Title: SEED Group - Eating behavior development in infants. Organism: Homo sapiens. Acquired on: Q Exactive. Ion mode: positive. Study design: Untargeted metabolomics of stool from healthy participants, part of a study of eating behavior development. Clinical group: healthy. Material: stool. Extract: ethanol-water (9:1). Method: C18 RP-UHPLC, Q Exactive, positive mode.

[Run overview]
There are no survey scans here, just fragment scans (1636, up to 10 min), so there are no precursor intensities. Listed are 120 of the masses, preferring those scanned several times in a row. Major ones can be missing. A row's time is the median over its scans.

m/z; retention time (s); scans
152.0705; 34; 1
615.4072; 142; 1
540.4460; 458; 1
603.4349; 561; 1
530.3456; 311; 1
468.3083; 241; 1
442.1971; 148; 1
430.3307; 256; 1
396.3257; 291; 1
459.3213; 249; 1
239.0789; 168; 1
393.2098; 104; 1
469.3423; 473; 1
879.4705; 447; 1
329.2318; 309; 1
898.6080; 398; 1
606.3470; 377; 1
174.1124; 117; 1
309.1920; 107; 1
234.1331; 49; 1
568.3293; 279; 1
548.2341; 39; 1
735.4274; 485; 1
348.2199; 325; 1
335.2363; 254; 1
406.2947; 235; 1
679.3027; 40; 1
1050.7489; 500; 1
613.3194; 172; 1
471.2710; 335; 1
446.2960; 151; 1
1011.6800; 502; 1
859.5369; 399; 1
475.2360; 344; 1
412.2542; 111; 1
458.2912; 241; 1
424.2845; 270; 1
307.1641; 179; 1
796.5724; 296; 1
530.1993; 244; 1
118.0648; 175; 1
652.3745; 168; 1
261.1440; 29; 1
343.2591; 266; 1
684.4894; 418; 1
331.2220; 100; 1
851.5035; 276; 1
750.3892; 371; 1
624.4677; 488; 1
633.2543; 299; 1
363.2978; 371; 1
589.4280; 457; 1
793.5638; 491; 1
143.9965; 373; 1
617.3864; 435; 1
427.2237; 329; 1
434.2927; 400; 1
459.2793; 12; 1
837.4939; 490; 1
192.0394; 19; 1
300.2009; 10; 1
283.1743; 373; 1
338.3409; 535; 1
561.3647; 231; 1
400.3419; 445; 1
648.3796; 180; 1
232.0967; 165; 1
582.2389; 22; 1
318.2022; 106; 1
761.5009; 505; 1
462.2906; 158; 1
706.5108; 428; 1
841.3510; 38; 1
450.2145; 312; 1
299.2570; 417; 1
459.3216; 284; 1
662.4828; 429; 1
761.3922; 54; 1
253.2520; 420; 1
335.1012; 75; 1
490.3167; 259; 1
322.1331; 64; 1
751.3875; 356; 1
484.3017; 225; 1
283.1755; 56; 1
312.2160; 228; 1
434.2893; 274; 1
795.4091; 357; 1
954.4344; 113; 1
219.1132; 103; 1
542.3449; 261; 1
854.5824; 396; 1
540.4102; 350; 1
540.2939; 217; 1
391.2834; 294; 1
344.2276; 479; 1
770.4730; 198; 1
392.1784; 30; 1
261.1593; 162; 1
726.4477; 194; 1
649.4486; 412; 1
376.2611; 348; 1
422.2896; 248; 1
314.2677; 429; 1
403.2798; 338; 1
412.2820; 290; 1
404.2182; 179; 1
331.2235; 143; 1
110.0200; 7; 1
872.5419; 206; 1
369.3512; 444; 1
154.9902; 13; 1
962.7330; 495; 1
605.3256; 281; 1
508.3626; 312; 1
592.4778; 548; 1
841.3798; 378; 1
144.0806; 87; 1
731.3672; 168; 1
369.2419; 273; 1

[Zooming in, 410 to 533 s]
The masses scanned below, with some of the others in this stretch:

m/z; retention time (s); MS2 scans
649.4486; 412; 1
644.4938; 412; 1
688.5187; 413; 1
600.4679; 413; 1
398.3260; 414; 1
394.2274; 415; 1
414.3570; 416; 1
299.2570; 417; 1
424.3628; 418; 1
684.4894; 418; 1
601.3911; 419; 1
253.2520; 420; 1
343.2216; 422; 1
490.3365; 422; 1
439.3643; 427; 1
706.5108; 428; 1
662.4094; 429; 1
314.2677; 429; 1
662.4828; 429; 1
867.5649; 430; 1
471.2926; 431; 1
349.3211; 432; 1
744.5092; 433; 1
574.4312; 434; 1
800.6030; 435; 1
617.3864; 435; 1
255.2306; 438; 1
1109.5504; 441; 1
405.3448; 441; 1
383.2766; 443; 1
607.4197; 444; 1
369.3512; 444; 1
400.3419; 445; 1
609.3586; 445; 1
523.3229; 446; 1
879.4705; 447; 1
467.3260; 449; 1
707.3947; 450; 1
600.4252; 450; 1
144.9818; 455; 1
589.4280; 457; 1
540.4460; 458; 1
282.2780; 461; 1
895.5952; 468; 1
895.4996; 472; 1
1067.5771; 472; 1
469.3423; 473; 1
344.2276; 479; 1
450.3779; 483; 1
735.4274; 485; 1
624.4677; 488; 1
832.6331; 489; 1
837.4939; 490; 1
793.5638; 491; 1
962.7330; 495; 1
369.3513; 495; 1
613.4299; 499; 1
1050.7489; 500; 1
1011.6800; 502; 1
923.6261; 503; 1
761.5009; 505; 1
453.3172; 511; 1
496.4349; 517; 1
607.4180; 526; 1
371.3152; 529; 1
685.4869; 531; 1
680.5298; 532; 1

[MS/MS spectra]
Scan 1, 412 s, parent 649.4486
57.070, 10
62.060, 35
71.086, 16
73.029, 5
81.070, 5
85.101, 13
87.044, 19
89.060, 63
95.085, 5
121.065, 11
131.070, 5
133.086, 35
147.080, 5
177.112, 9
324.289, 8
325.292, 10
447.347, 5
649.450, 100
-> C32H66NaO11+; most likely C32H66O11 as [M+Na]+. No structure assigned. (p = 0.74). Class: Organooxygen compounds. This ion alone may not settle the call.
Fragment ions: 57.070 C4H9+ | 71.086 C5H11+ | 73.029 C3H5O2+ | 81.070 C6H9+ | 85.101 C6H13+ | 87.044 C4H7O2+ | 89.060 C4H9O2+ | 95.085 C7H11+ | 121.065 C8H9O+ | 131.070 C6H11O3+ | 147.080 C10H11O+ | 177.112 C8H17O4+ | 649.450 C32H66NaO11+ (precursor)

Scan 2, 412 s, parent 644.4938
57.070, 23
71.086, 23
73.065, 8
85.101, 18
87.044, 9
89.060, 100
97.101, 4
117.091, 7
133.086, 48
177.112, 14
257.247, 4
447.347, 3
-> Appears at about the same time as scan 1, and together they fit one molecule, C32H66O11, as [M+Na]+ there and [M+NH4]+ here. [M+NH4]+ of C32H66O11; a weak lead is CCCCCCCCCCCCOCCOCCOCCOCCOCCOCCOCCOCCOCCOCCO or something close to it. (p = 0.54). Class: Organooxygen compounds.
Fragment ions: 57.070 C4H9+ | 71.086 C5H11+ | 73.065 C4H9O+ | 85.101 C6H13+ | 87.044 C4H7O2+ | 89.060 C4H9O2+ | 117.091 C6H13O2+ | 177.112 C8H17O4+

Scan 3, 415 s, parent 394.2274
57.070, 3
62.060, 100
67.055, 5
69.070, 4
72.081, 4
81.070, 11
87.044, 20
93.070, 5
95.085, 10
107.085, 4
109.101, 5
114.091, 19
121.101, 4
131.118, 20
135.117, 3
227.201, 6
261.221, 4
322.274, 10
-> By mass alone: 131.118 C6H15N2O+, 114.091 C6H12NO+, 95.085 C7H11+, 93.070 C7H9+, 87.044 C4H7O2+, 81.070 C6H9+, 62.060 C2H8NO+.

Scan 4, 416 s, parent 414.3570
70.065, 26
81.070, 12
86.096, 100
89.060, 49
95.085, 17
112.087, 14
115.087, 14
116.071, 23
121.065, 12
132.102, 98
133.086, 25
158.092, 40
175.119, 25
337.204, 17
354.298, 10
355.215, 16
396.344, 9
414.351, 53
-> By mass alone: 158.092 C6H12N3O2+, 132.102 C6H14NO2+, 121.065 C8H9O+, 116.071 C5H10NO2+, 115.087 C5H11N2O+, 112.087 C5H10N3+, 95.085 C7H11+, 89.060 C4H9O2+, 86.096 C5H12N+, 81.070 C6H9+, 70.065 C4H8N+. Possible markers: 89.060 (polyethylene glycol unit), 86.096 (leucine or isoleucine immonium), 70.065 (proline immonium).

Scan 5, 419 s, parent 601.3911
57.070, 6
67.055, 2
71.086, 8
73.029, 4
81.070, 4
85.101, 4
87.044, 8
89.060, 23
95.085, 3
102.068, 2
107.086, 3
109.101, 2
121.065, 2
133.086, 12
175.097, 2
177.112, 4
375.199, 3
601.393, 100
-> C30H58NaO10+; most likely C30H58O10 as [M+Na]+. No structure assigned. This ion alone may not settle the call. (p = 0.75).
Fragment ions: 57.070 C4H9+ | 67.055 C5H7+ | 71.086 C5H11+ | 73.029 C3H5O2+ | 81.070 C6H9+ | 85.101 C6H13+ | 87.044 C4H7O2+ | 89.060 C4H9O2+ | 95.085 C7H11+ | 107.086 C8H11+ | 109.101 C8H13+ | 121.065 C8H9O+ | 175.097 C8H15O4+ | 177.112 C8H17O4+ | 375.199 C16H32NaO8+ | 601.393 C30H58NaO10+ (precursor)

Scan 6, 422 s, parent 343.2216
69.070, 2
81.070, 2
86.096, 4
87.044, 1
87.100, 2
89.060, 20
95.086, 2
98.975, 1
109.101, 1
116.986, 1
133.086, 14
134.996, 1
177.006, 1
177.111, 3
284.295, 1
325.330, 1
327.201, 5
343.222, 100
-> By mass alone: 109.101 C8H13+, 95.086 C7H11+, 89.060 C4H9O2+, 87.044 C4H7O2+, 86.096 C5H12N+, 81.070 C6H9+, 69.070 C5H9+. Possible markers: 89.060 (polyethylene glycol unit), 86.096 (leucine or isoleucine immonium). Candidate ion formulas, none certain: C17H31N2O5+ 0.13.

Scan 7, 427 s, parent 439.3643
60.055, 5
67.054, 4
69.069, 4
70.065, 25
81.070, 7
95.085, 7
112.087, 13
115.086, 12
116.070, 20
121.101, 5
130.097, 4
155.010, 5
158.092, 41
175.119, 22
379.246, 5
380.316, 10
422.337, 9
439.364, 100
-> Tentatively the lipid FA 18:1 amide of arginine (C24H46N4O3, [M+H]+). (p = 0.52).
Fragment ions: 67.054 C5H7+ | 69.069 C5H9+ | 70.065 C4H8N+ | 81.070 C6H9+ | 95.085 C7H11+ | 112.087 C5H10N3+ | 115.086 C5H11N2O+ | 116.070 C5H10NO2+ | 121.101 C9H13+ | 130.097 C5H12N3O+ | 158.092 C6H12N3O2+ | 175.119 C6H15N4O2+ | 380.316 C23H42NO3+ | 422.337 C24H44N3O3+ | 439.364 C24H47N4O3+ (precursor)

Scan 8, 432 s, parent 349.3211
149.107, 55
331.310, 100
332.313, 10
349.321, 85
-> C22H41N2O+; most likely C22H40N2O as [M+H]+. No structure assigned. (p = 0.87).
Fragment ions: 149.107 C9H13N2+ | 331.310 C22H39N2+ | 349.321 C22H41N2O+ (precursor)

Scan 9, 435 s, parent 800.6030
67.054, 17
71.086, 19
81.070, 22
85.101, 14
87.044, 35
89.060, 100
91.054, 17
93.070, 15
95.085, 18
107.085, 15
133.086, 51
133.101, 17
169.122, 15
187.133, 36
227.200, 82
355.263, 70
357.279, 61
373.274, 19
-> By mass alone: 169.122 C10H17O2+, 107.085 C8H11+, 95.085 C7H11+, 93.070 C7H9+, 91.054 C7H7+, 89.060 C4H9O2+, 87.044 C4H7O2+, 85.101 C6H13+, 81.070 C6H9+, 71.086 C5H11+, 67.054 C5H7+. Possible markers: 91.054 (benzyl or tropylium), 89.060 (polyethylene glycol unit).

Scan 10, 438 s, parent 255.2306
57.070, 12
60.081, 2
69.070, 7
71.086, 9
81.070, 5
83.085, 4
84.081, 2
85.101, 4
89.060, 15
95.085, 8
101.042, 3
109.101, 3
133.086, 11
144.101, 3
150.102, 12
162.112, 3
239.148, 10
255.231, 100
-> By mass alone: 109.101 C8H13+, 95.085 C7H11+, 89.060 C4H9O2+, 85.101 C6H13+, 83.085 C6H11+, 81.070 C6H9+, 71.086 C5H11+, 69.070 C5H9+, 57.070 C4H9+. Possible markers: 89.060 (polyethylene glycol unit).

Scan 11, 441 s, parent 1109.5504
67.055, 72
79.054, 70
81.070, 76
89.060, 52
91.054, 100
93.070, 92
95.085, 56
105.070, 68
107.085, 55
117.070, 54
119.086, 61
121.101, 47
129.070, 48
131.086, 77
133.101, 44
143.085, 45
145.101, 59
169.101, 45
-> By mass alone: 169.101 C13H13+, 145.101 C11H13+, 143.085 C11H11+, 131.086 C10H11+, 129.070 C10H9+, 121.101 C9H13+, 119.086 C9H11+, 117.070 C9H9+, 107.085 C8H11+, 105.070 C8H9+, 95.085 C7H11+, 93.070 C7H9+, 91.054 C7H7+, 89.060 C4H9O2+, 81.070 C6H9+, 79.054 C6H7+, 67.055 C5H7+. Possible markers: 91.054 (benzyl or tropylium), 89.060 (polyethylene glycol unit).

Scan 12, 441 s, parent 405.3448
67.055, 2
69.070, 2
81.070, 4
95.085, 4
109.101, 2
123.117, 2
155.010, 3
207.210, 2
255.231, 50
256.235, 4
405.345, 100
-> Best ion formula, uncertain: C23H46N2NaO2+. This ion alone may not settle the call. (p = 0.57).
Fragment ions: 81.070 C6H9+ | 95.085 C7H11+ | 109.101 C8H13+ | 255.231 C16H31O2+ | 405.345 C23H46N2NaO2+ (precursor)

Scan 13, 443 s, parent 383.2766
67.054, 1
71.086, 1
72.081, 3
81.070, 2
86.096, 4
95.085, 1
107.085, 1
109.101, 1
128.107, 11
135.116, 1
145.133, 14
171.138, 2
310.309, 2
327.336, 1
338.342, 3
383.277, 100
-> By mass alone: 145.133 C7H17N2O+, 128.107 C7H14NO+, 107.085 C8H11+, 95.085 C7H11+, 86.096 C5H12N+, 81.070 C6H9+, 72.081 C4H10N+. Possible markers: 86.096 (leucine or isoleucine immonium). Candidate ion formulas, none certain: C18H35N6O3+ 0.17.

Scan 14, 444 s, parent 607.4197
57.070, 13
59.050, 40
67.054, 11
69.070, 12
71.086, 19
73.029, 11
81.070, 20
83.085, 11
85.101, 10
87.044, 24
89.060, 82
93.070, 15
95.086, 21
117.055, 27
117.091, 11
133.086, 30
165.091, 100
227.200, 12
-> Candidate ion formulas, none certain: C35H59O8+ 0.85. Top candidate: [M+H]+ of C35H58O8. Under C35H59O8+: assigned product ions: 227.200 C14H27O2+, 165.091 C10H13O2+, 117.091 C6H13O2+, 117.055 C5H9O3+, 95.086 C7H11+, 93.070 C7H9+, 87.044 C4H7O2+, 85.101 C6H13+, 83.085 C6H11+, 81.070 C6H9+, 73.029 C3H5O2+, 71.086 C5H11+, 69.070 C5H9+, 67.054 C5H7+, 59.050 C3H7O+, 57.070 C4H9+.

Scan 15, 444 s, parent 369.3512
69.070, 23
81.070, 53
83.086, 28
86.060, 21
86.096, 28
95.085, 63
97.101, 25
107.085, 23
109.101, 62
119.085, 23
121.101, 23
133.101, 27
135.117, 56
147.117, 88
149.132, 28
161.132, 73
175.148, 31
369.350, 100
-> By mass alone: 161.132 C12H17+, 149.132 C11H17+, 147.117 C11H15+, 135.117 C10H15+, 121.101 C9H13+, 119.085 C9H11+, 109.101 C8H13+, 107.085 C8H11+, 97.101 C7H13+, 95.085 C7H11+, 86.096 C5H12N+, 86.060 C4H8NO+, 83.086 C6H11+, 81.070 C6H9+, 69.070 C5H9+. Possible markers: 86.096 (leucine or isoleucine immonium).

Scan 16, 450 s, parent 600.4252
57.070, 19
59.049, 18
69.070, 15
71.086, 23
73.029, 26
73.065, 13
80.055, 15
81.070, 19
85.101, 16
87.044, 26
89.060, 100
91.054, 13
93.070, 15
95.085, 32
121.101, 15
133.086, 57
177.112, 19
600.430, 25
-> Best ion formula, uncertain: C36H58NO6+. (p = 0.53).
Fragment ions: 57.070 C4H9+ | 59.049 C3H7O+ | 69.070 C5H9+ | 71.086 C5H11+ | 73.029 C3H5O2+ | 73.065 C4H9O+ | 81.070 C6H9+ | 85.101 C6H13+ | 87.044 C4H7O2+ | 91.054 C7H7+ | 93.070 C7H9+ | 95.085 C7H11+ | 121.101 C9H13+ | 600.430 C36H58NO6+ (precursor)

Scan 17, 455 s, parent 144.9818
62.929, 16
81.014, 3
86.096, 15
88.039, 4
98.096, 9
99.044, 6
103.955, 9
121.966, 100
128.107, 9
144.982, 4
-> Likely inorganic or metal-containing ion. (p = 0.80)

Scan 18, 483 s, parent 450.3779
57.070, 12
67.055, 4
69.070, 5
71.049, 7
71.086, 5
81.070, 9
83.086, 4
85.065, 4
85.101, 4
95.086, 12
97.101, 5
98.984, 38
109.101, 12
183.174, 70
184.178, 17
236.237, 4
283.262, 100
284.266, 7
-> Composition C24H52NO6+; not identified further. Much of the strong signal is not assigned to this ion.

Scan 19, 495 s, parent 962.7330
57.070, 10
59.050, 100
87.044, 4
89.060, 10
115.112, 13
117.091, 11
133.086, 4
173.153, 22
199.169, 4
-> By mass alone: 173.153 C10H21O2+, 117.091 C6H13O2+, 115.112 C7H15O+, 89.060 C4H9O2+, 59.050 C3H7O+, 57.070 C4H9+.

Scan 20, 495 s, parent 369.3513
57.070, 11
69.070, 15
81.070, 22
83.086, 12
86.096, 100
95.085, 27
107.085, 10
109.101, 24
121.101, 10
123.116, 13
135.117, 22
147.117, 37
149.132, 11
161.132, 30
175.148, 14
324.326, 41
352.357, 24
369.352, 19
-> By mass alone: 161.132 C12H17+, 149.132 C11H17+, 147.117 C11H15+, 135.117 C10H15+, 123.116 C9H15+, 121.101 C9H13+, 109.101 C8H13+, 107.085 C8H11+, 95.085 C7H11+, 86.096 C5H12N+, 83.086 C6H11+, 81.070 C6H9+, 69.070 C5H9+, 57.070 C4H9+. Possible markers: 86.096 (leucine or isoleucine immonium).

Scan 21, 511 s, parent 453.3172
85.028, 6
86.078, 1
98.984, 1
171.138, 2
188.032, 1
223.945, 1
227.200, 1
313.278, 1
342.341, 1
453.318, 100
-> By mass alone: 171.138 C10H19O2+, 85.028 C4H5O2+.

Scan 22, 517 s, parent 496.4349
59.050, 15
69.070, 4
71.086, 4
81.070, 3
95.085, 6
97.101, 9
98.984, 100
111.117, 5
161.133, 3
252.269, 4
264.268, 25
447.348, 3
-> Composition C30H58NO4+; not identified further. A better scan would help confirm this. Much of the strong signal is not assigned to this ion.

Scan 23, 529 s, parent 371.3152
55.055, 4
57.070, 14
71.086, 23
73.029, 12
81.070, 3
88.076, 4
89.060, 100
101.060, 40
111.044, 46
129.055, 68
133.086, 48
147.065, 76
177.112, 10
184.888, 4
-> Likely Di(2-ethylhexyl) adipate, CCCCC(CC)COC(=O)CCCCC(=O)OCC(CC)CCCC (C22H42O4, [M+H]+). (p = 0.85). Class: Fatty Acyls.
Ranked candidates for C22H42O4 [M+H]+: Di(2-ethylhexyl) adipate, CCCCC(CC)COC(=O)CCCCC(=O)OCC(CC)CCCC (85%) | not listed (15%)
Fragment ions: 57.070 C4H9+ (*CCCC) | 71.086 C5H11+ | 73.029 C3H5O2+ | 101.060 C5H9O2+ | 111.044 C6H7O2+ | 129.055 C6H9O3+ | 147.065 C6H11O4+

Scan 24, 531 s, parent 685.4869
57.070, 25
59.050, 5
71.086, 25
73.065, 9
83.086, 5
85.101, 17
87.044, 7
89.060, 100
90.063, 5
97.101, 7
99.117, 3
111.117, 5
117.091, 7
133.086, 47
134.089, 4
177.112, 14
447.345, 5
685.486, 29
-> C36H70NaO10+; most likely C36H70O10 as [M+Na]+. No structure assigned. This ion alone may not settle the call. (p = 0.76).
Fragment ions: 57.070 C4H9+ | 59.050 C3H7O+ | 71.086 C5H11+ | 73.065 C4H9O+ | 83.086 C6H11+ | 85.101 C6H13+ | 87.044 C4H7O2+ | 97.101 C7H13+ | 111.117 C8H15+ | 117.091 C6H13O2+ | 447.345 C26H48NaO4+ | 685.486 C36H70NaO10+ (precursor)

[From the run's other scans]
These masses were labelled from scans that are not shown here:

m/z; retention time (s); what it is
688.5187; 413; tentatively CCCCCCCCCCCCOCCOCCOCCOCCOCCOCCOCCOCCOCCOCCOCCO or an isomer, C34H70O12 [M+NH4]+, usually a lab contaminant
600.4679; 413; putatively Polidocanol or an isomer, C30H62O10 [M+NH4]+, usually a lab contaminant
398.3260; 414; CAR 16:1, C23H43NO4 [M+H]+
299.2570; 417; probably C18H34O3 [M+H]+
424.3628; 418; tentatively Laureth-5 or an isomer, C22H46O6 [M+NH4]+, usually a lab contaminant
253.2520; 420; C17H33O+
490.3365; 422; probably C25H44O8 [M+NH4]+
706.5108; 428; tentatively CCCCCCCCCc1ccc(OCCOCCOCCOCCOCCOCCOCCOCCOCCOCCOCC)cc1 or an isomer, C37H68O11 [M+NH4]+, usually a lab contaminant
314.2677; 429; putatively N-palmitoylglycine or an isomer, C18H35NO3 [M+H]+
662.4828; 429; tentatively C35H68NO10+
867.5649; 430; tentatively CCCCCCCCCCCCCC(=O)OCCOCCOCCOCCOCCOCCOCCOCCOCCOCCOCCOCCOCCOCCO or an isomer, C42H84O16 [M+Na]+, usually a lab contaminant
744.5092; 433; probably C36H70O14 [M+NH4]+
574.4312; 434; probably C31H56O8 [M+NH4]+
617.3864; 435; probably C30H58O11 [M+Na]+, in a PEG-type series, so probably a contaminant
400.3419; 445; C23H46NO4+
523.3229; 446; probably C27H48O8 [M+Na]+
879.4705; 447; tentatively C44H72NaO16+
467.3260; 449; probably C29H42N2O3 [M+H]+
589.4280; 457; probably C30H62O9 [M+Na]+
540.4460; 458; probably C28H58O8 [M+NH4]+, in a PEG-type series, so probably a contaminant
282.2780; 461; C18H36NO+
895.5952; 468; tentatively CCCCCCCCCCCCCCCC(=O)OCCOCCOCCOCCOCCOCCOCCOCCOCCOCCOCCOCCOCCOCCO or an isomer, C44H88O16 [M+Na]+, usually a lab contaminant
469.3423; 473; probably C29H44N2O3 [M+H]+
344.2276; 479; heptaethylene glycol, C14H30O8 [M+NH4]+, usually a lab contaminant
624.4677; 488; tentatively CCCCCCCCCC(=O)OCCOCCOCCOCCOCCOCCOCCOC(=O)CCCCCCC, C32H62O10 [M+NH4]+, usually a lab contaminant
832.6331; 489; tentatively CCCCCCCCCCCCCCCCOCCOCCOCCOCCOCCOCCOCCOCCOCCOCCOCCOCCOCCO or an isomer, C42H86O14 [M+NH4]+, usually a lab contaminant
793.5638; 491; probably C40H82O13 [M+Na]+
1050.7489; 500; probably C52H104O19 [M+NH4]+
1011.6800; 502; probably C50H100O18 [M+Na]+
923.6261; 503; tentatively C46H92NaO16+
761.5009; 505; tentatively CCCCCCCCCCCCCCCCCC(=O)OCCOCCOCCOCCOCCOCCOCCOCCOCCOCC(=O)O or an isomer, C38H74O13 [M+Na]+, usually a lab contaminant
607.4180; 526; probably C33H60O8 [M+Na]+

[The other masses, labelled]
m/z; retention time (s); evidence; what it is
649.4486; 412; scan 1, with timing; probably [M+Na]+ of the molecule that gives 644.4938 (tentatively CCCCCCCCCCCCOCCOCCOCCOCCOCCOCCOCCOCCOCCOCCO or an isomer), usually a lab contaminant
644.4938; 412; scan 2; tentatively CCCCCCCCCCCCOCCOCCOCCOCCOCCOCCOCCOCCOCCOCCO or an isomer, C32H66O11 [M+NH4]+, usually a lab contaminant
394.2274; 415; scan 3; no label
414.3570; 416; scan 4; no label
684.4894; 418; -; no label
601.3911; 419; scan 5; probably C30H58O10 [M+Na]+
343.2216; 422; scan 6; no label
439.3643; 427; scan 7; tentatively FA 18:1 amide of arginine, C24H46N4O3 [M+H]+
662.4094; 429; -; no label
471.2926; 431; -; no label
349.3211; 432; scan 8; probably C22H40N2O [M+H]+
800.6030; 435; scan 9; no label
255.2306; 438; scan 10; no label
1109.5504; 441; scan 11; no label
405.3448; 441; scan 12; tentatively C23H46N2NaO2+
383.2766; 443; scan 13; no label
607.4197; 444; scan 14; no label
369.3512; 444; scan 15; no label
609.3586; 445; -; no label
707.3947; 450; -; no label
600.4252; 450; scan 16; tentatively C36H58NO6+
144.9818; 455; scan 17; probably an inorganic or metal-containing ion
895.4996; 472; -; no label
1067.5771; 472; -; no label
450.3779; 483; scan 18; probably C24H52NO6+ (the spectrum may be mixed)
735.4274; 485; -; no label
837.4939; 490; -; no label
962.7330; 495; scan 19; no label
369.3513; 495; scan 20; no label
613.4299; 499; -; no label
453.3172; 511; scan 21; no label
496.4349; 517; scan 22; probably C30H58NO4+ (the spectrum may be mixed)
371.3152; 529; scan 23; likely Di(2-ethylhexyl) adipate, C22H42O4 [M+H]+, usually a lab contaminant
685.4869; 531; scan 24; probably C36H70O10 [M+Na]+
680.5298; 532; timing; probably [M+NH4]+ of the molecule that gives 685.4869 (C36H70O10)

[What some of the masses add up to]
- At 412 s, 2 masses probably come from one molecule, tentatively CCCCCCCCCCCCOCCOCCOCCOCCOCCOCCOCCOCCOCCOCCO or an isomer (C32H66O11), usually a lab contaminant: 644.4938 [M+NH4]+ and 649.4486 [M+Na]+.
- At 531 s, 2 masses probably come from one molecule, C36H70O10: 685.4869 [M+Na]+ and 680.5298 [M+NH4]+.